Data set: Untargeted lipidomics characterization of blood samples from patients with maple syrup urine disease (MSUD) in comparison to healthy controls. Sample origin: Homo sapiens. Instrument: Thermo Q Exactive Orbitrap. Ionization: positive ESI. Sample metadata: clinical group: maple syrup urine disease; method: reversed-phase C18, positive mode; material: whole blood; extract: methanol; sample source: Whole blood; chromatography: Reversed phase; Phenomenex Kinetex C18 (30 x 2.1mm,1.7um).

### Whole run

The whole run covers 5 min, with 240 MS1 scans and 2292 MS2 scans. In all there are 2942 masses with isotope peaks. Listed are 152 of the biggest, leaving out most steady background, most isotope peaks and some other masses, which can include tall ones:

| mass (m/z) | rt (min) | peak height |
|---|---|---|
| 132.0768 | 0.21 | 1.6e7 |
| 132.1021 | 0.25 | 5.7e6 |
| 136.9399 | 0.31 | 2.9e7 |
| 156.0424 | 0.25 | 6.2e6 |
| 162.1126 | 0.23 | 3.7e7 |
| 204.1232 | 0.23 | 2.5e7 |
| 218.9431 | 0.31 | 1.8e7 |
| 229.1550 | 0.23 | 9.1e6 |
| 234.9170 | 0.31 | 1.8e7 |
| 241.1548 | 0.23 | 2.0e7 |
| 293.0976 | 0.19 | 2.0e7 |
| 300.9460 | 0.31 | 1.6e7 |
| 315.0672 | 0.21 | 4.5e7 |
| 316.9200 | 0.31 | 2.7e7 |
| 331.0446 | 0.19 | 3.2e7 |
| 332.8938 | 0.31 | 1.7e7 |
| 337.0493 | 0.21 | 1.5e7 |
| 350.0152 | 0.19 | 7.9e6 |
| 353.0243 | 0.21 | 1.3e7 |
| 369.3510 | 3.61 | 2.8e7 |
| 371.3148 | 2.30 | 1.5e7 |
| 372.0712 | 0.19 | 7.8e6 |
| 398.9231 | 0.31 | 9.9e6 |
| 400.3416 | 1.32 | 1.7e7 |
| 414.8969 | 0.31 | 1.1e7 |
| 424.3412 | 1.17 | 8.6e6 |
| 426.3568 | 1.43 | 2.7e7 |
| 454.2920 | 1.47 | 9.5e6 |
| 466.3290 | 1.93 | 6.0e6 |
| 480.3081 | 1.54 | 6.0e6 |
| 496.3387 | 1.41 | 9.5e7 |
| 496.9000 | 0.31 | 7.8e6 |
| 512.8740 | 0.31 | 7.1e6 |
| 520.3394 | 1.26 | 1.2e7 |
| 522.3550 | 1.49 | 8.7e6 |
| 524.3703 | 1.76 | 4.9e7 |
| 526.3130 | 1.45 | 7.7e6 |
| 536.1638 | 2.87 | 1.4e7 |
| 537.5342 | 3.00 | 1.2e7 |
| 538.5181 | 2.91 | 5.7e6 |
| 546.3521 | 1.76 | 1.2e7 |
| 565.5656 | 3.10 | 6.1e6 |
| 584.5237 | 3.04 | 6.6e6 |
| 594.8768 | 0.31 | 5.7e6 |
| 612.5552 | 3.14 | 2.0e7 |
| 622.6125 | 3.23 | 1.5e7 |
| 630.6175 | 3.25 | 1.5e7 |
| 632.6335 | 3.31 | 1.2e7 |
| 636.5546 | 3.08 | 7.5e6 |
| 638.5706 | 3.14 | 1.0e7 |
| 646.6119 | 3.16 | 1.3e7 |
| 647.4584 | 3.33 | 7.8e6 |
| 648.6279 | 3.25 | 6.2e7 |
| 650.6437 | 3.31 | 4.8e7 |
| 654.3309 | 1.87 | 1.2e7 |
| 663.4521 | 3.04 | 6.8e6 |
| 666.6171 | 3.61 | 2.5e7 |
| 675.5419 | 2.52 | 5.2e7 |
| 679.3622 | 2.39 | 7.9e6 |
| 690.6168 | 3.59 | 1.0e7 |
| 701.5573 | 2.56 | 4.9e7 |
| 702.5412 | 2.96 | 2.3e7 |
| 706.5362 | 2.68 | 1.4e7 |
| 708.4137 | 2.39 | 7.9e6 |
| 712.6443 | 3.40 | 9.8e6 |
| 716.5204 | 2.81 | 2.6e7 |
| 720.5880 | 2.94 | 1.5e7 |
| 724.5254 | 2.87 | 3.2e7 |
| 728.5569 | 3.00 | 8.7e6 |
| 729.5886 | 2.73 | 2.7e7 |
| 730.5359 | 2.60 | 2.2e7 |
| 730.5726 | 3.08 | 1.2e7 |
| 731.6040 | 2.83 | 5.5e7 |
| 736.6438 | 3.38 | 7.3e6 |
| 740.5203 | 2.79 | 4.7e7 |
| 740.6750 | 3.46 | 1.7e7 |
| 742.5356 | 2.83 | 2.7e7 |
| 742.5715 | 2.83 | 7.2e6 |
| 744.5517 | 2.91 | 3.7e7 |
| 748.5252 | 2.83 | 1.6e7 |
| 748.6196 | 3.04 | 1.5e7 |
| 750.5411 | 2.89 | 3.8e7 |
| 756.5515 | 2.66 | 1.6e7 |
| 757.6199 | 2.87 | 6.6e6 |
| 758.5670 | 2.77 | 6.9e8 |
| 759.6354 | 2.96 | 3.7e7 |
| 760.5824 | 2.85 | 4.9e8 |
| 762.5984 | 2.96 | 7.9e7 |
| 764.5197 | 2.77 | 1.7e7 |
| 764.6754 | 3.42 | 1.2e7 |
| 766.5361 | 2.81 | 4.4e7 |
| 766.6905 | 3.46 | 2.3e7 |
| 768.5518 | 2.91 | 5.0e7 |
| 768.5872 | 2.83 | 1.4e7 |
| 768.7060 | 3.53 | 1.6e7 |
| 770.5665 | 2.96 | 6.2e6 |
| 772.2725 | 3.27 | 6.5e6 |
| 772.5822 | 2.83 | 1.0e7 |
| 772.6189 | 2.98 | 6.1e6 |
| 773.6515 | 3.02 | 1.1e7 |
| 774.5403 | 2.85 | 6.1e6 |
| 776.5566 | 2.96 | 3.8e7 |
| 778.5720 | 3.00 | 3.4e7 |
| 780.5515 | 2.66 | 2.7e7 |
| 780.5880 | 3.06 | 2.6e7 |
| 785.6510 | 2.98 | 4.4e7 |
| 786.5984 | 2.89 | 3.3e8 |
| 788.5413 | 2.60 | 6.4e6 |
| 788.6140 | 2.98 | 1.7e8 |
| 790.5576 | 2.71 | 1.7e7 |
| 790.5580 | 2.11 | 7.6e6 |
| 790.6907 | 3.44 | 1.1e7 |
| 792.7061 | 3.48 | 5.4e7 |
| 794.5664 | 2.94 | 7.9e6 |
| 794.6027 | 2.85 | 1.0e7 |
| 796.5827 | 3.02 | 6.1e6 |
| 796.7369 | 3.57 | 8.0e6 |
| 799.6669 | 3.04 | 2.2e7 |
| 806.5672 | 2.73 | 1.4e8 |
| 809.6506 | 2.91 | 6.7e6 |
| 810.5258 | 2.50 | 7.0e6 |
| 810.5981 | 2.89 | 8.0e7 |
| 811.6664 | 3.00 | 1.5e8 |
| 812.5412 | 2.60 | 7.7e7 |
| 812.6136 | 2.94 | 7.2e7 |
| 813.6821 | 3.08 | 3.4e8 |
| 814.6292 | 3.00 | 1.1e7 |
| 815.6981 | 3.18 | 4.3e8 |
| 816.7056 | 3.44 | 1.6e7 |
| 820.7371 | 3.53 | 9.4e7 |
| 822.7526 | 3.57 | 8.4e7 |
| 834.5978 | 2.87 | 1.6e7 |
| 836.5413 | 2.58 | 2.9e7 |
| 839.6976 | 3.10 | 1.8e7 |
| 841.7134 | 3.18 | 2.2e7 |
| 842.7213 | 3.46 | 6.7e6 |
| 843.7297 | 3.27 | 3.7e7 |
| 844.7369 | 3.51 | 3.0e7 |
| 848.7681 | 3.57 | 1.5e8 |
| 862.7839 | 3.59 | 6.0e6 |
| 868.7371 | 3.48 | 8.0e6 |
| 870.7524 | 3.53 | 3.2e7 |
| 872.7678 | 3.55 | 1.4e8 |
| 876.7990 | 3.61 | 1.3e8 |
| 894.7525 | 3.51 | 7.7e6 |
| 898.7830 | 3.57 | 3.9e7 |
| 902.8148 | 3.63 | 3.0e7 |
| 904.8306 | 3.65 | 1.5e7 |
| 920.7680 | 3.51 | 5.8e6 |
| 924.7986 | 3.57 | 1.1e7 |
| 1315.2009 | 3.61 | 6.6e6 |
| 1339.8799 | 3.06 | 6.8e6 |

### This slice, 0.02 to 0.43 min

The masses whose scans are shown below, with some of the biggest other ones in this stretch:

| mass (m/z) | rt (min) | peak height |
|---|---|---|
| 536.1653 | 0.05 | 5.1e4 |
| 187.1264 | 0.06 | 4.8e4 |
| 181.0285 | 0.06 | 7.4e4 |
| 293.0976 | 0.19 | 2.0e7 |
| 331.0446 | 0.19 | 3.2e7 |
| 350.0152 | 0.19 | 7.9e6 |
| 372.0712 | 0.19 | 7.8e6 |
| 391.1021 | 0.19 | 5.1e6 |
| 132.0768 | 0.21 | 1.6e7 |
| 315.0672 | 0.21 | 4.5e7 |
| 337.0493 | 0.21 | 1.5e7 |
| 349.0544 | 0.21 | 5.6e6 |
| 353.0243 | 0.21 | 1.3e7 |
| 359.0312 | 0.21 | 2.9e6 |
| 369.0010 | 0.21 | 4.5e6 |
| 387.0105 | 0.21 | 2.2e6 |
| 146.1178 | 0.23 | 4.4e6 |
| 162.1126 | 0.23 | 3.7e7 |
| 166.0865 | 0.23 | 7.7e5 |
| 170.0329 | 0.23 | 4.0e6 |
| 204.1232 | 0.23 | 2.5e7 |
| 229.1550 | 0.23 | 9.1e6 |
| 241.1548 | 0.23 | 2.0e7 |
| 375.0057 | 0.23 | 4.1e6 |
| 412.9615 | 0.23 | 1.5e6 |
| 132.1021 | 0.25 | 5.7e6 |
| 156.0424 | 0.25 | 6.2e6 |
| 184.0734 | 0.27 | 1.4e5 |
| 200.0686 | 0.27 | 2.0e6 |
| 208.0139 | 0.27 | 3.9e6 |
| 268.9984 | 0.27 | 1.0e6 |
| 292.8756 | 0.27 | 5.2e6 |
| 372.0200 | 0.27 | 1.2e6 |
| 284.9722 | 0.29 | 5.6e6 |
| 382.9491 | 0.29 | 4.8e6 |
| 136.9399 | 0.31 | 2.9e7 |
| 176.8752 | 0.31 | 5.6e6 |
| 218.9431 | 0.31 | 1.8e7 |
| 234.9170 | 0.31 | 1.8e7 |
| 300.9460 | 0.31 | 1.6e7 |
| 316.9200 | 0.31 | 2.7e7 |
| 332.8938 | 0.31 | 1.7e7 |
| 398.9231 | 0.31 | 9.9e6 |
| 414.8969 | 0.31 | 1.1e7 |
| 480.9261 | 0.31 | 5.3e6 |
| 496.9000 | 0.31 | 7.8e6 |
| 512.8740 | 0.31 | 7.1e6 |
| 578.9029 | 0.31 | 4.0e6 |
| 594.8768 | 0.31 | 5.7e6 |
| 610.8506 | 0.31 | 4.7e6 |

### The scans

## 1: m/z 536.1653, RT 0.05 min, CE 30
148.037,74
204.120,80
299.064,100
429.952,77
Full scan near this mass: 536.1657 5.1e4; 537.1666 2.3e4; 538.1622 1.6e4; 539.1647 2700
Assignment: Reads as siloxane background ion. This scan alone may not settle the call.

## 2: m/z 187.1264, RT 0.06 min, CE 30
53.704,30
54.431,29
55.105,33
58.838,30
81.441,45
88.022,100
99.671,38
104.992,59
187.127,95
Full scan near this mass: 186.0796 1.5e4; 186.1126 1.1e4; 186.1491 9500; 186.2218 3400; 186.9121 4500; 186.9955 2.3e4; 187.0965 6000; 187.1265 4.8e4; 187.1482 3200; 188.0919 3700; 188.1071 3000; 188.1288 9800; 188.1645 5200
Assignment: [M+H]+ of C9H18N2S; a weak lead is 3-cyclohexyl-1,1-dimethylthiourea, CN(C)C(=S)NC1CCCCC1 or something close to it. Some main peaks are unassigned, so the spectrum may be mixed.

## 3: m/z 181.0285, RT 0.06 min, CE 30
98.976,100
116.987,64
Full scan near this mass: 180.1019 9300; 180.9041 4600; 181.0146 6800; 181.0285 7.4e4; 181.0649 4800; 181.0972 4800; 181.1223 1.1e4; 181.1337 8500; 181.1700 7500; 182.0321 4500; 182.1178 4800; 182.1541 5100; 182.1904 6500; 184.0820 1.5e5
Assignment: Reads as inorganic or metal-containing ion. This scan alone may not settle the call.

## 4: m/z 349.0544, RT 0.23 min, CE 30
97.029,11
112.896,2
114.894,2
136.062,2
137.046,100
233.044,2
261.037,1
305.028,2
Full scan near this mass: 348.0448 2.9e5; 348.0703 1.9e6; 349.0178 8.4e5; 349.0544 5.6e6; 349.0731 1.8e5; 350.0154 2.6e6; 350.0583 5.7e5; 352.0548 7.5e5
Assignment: Likely Inosine-5'-monophosphate, O=c1nc[nH]c2c1ncn2C1OC(COP(=O)(O)O)C(O)C1O (C10H13N4O8P, [M+H]+). Class: Purine nucleotides.
Chance of each structure for C10H13N4O8P [M+H]+:
  Inosine-5'-monophosphate, O=c1nc[nH]c2c1ncn2C1OC(COP(=O)(O)O)C(O)C1O, p=0.88
  something else, p=0.12

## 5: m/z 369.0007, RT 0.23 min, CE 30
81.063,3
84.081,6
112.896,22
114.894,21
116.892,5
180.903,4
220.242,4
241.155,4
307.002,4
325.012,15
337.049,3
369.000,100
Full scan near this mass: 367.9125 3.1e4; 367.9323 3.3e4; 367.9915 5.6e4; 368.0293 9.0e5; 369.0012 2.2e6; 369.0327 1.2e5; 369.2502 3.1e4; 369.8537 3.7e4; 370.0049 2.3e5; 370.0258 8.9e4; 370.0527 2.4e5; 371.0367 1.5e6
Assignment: Reads as inorganic or metal-containing ion.

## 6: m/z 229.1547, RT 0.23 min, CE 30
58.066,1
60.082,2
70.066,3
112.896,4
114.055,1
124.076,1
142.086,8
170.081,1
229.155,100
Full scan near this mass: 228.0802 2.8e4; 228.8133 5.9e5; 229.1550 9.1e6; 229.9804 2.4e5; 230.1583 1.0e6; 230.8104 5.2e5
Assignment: Tentatively Tmap, CC(C(=O)N1CCCC1C(=O)[O-])[N+](C)(C)C (C11H21N2O3, [M]+). Class: Carboxylic acids and derivatives.
Chance of each structure for C11H20N2O3 [M]+:
  Tmap, CC(C(=O)N1CCCC1C(=O)[O-])[N+](C)(C)C, p=0.69
  something else, p=0.31

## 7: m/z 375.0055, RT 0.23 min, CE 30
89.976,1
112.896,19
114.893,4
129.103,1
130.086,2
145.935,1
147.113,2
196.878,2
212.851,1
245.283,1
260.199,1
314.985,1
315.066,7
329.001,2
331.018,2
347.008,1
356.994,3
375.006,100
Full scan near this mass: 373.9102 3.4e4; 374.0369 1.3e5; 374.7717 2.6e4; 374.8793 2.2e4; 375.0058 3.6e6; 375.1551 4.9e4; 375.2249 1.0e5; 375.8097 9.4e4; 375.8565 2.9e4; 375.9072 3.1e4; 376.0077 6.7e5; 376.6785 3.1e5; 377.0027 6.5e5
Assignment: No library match. Formula: undetermined.

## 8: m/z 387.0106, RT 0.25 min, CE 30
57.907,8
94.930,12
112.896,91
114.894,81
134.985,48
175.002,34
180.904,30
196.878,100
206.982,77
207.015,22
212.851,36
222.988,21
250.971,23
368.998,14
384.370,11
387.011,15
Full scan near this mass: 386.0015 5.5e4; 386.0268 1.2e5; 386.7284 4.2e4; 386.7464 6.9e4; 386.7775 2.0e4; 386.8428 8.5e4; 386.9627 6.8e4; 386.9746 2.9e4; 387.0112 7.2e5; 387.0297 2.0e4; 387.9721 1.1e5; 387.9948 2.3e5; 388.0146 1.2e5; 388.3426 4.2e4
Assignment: Comes out with scan 4, and the two masses fit one molecule, C10H13N4O8P, as [M+H]+ there and [M+K]+ here. Without that clue: Reads as inorganic or metal-containing ion.

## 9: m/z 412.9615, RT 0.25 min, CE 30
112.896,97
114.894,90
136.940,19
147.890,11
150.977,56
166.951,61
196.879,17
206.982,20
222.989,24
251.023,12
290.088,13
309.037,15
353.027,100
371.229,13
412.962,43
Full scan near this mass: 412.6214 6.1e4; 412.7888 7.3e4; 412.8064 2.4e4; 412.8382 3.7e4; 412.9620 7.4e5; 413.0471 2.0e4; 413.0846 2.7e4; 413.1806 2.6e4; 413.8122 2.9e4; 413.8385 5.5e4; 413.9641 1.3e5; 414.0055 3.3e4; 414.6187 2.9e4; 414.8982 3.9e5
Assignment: Reads as inorganic or metal-containing ion.

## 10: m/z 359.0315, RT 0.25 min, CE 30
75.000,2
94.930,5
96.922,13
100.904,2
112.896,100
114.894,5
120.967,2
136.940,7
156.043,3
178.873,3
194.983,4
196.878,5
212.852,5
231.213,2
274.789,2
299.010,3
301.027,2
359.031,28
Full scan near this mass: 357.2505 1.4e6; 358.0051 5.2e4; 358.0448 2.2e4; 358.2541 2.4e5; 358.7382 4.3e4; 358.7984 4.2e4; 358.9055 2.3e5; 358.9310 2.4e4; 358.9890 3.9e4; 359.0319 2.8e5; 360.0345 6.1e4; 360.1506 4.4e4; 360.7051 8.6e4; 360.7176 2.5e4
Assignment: Reads as inorganic or metal-containing ion. The spectrum may be mixed.

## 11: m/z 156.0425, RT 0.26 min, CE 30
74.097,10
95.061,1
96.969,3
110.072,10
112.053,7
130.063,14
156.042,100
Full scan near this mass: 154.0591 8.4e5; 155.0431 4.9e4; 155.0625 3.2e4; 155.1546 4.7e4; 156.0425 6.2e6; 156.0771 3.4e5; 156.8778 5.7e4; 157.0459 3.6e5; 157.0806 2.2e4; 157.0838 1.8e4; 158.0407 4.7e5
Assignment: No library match. Formula: undetermined. Neutral losses: CO2 to 112.053, C3H9N to 96.969.

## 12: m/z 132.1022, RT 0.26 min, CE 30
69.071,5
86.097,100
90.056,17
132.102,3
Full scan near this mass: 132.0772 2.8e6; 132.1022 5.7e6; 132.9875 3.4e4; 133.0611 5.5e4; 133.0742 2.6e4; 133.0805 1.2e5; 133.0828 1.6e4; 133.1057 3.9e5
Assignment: [M+H]+ of C6H13NO2; a weak lead is Leucine, CC(C)CC(N)C(=O)O or something close to it. Class: Carboxylic acids and derivatives.

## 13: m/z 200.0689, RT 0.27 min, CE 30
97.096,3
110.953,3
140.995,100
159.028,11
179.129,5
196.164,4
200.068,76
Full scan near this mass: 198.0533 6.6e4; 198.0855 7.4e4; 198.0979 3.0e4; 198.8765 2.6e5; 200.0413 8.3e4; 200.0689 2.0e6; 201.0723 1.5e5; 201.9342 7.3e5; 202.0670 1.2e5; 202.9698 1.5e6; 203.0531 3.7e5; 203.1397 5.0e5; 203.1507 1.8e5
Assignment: Likely formula C7H15NO3 ([M+K]+, ion C7H15KNO3+). This ion alone may not settle the call.

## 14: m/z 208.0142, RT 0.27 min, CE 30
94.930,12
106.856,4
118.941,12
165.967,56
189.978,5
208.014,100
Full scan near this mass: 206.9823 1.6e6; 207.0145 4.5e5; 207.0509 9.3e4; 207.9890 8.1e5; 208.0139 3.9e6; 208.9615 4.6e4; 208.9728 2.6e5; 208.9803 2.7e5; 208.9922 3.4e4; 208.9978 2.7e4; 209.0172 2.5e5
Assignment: Reads as inorganic or metal-containing ion.

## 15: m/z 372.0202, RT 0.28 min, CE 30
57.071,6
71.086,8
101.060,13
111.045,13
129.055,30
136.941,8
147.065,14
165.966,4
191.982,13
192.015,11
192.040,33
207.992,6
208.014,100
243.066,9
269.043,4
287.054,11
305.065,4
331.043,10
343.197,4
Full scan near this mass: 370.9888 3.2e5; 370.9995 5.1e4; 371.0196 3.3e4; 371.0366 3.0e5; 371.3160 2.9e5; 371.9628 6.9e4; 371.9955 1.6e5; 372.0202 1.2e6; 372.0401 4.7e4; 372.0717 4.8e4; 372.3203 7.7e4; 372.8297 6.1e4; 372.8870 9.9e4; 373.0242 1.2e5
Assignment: Likely magnesium adduct ion: MgC12H13N2O8Cl+.

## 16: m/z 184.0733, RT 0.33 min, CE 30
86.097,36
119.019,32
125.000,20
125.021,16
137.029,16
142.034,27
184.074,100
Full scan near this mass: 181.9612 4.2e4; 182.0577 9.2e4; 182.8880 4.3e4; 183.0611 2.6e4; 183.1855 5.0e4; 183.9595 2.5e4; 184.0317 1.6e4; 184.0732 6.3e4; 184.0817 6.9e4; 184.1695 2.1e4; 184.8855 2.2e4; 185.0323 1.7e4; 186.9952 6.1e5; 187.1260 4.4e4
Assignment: Composition C5H15NO4P+; not identified further. The spectrum may be mixed.

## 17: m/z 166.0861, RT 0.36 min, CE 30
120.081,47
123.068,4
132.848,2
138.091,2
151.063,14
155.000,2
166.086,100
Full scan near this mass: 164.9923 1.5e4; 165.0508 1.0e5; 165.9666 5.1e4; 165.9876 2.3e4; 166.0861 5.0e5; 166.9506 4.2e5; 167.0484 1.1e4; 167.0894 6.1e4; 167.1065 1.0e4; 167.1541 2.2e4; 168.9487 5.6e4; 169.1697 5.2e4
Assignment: Likely formula C9H11NO2 ([M+H]+, ion C9H12NO2+).
Chance of each structure for C9H11NO2 [M+H]+:
  Phenylalanine, NC(Cc1ccccc1)C(=O)O, p=0.15
  something else, p=0.85

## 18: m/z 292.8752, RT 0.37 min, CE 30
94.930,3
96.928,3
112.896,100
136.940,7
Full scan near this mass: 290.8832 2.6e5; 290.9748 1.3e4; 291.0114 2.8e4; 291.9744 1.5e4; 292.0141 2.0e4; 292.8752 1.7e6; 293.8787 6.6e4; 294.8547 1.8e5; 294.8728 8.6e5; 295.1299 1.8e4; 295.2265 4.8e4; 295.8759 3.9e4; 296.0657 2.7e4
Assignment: Likely salt cluster ion: C2H6O6ClPNaK2+.

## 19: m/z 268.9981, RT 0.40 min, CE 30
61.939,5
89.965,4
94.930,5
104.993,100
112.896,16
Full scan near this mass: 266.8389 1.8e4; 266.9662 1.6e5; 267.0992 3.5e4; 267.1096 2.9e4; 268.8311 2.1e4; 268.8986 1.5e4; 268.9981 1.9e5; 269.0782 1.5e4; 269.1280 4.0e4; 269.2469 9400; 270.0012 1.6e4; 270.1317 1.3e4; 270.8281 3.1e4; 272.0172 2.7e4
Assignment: Likely salt cluster ion: C6H9O6Na4+. This scan alone may not settle the call.

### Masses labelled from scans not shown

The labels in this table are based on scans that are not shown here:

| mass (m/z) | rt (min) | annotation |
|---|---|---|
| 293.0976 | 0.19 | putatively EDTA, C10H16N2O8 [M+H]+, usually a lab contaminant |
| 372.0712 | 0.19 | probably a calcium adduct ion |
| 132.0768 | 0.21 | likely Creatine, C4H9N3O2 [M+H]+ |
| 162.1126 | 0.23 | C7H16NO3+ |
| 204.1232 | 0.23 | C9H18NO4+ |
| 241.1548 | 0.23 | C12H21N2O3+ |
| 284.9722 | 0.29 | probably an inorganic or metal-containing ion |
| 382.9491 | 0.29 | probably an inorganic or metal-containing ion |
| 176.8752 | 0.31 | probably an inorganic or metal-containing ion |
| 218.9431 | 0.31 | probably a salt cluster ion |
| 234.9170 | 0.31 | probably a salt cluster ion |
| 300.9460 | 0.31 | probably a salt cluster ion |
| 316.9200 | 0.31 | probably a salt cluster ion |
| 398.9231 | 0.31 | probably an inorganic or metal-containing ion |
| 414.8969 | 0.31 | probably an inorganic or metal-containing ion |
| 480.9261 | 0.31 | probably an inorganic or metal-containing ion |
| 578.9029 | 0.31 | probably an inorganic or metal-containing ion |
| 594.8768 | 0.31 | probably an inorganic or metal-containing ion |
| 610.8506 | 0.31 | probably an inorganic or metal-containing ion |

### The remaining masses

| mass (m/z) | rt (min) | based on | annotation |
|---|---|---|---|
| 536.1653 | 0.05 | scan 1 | probably a siloxane background ion |
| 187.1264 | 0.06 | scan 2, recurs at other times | tentatively 3-cyclohexyl-1,1-dimethylthiourea or an isomer, C9H18N2S [M+H]+ (the spectrum may be mixed) (perhaps background, or a peak's tail) |
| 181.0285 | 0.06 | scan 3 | probably an inorganic or metal-containing ion |
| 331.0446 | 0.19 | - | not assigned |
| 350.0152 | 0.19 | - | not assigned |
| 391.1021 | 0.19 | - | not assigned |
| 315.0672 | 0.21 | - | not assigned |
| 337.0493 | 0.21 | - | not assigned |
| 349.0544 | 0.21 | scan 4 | likely Inosine-5'-monophosphate, C10H13N4O8P [M+H]+ |
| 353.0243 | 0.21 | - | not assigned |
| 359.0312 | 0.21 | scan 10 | probably an inorganic or metal-containing ion |
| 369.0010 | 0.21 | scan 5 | probably an inorganic or metal-containing ion |
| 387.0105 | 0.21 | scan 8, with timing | probably [M+K]+ of the molecule that gives 349.0544 (likely Inosine-5'-monophosphate) |
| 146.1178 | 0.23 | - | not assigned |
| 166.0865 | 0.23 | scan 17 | probably C9H11NO2 [M+H]+ |
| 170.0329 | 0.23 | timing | probably [M+K]+ of the molecule that gives 132.0768 (likely Creatine) |
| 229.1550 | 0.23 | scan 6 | tentatively Tmap, C11H21N2O3 [M]+ |
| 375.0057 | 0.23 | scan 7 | not assigned |
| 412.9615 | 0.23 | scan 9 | probably an inorganic or metal-containing ion |
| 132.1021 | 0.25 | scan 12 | tentatively Leucine or an isomer, C6H13NO2 [M+H]+ |
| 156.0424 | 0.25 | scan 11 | not assigned |
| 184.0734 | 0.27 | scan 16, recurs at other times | probably C5H15NO4P+ (the spectrum may be mixed) (perhaps background, or a peak's tail) |
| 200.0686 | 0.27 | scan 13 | probably C7H15NO3 [M+K]+ |
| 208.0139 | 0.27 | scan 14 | probably an inorganic or metal-containing ion |
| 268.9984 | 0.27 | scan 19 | probably a salt cluster ion |
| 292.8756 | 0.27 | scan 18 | probably a salt cluster ion |
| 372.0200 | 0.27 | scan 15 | probably a magnesium adduct ion |
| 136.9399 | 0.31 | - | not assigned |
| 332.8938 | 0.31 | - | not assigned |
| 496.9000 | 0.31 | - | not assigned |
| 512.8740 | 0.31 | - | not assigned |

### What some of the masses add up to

- At 0.21 min, 2 masses probably come from one molecule, likely Inosine-5'-monophosphate (C10H13N4O8P): 349.0544 [M+H]+ and 387.0105 [M+K]+.
- At 0.21 min, 2 masses probably come from one molecule, likely Creatine (C4H9N3O2): 132.0768 [M+H]+ and 170.0329 [M+K]+.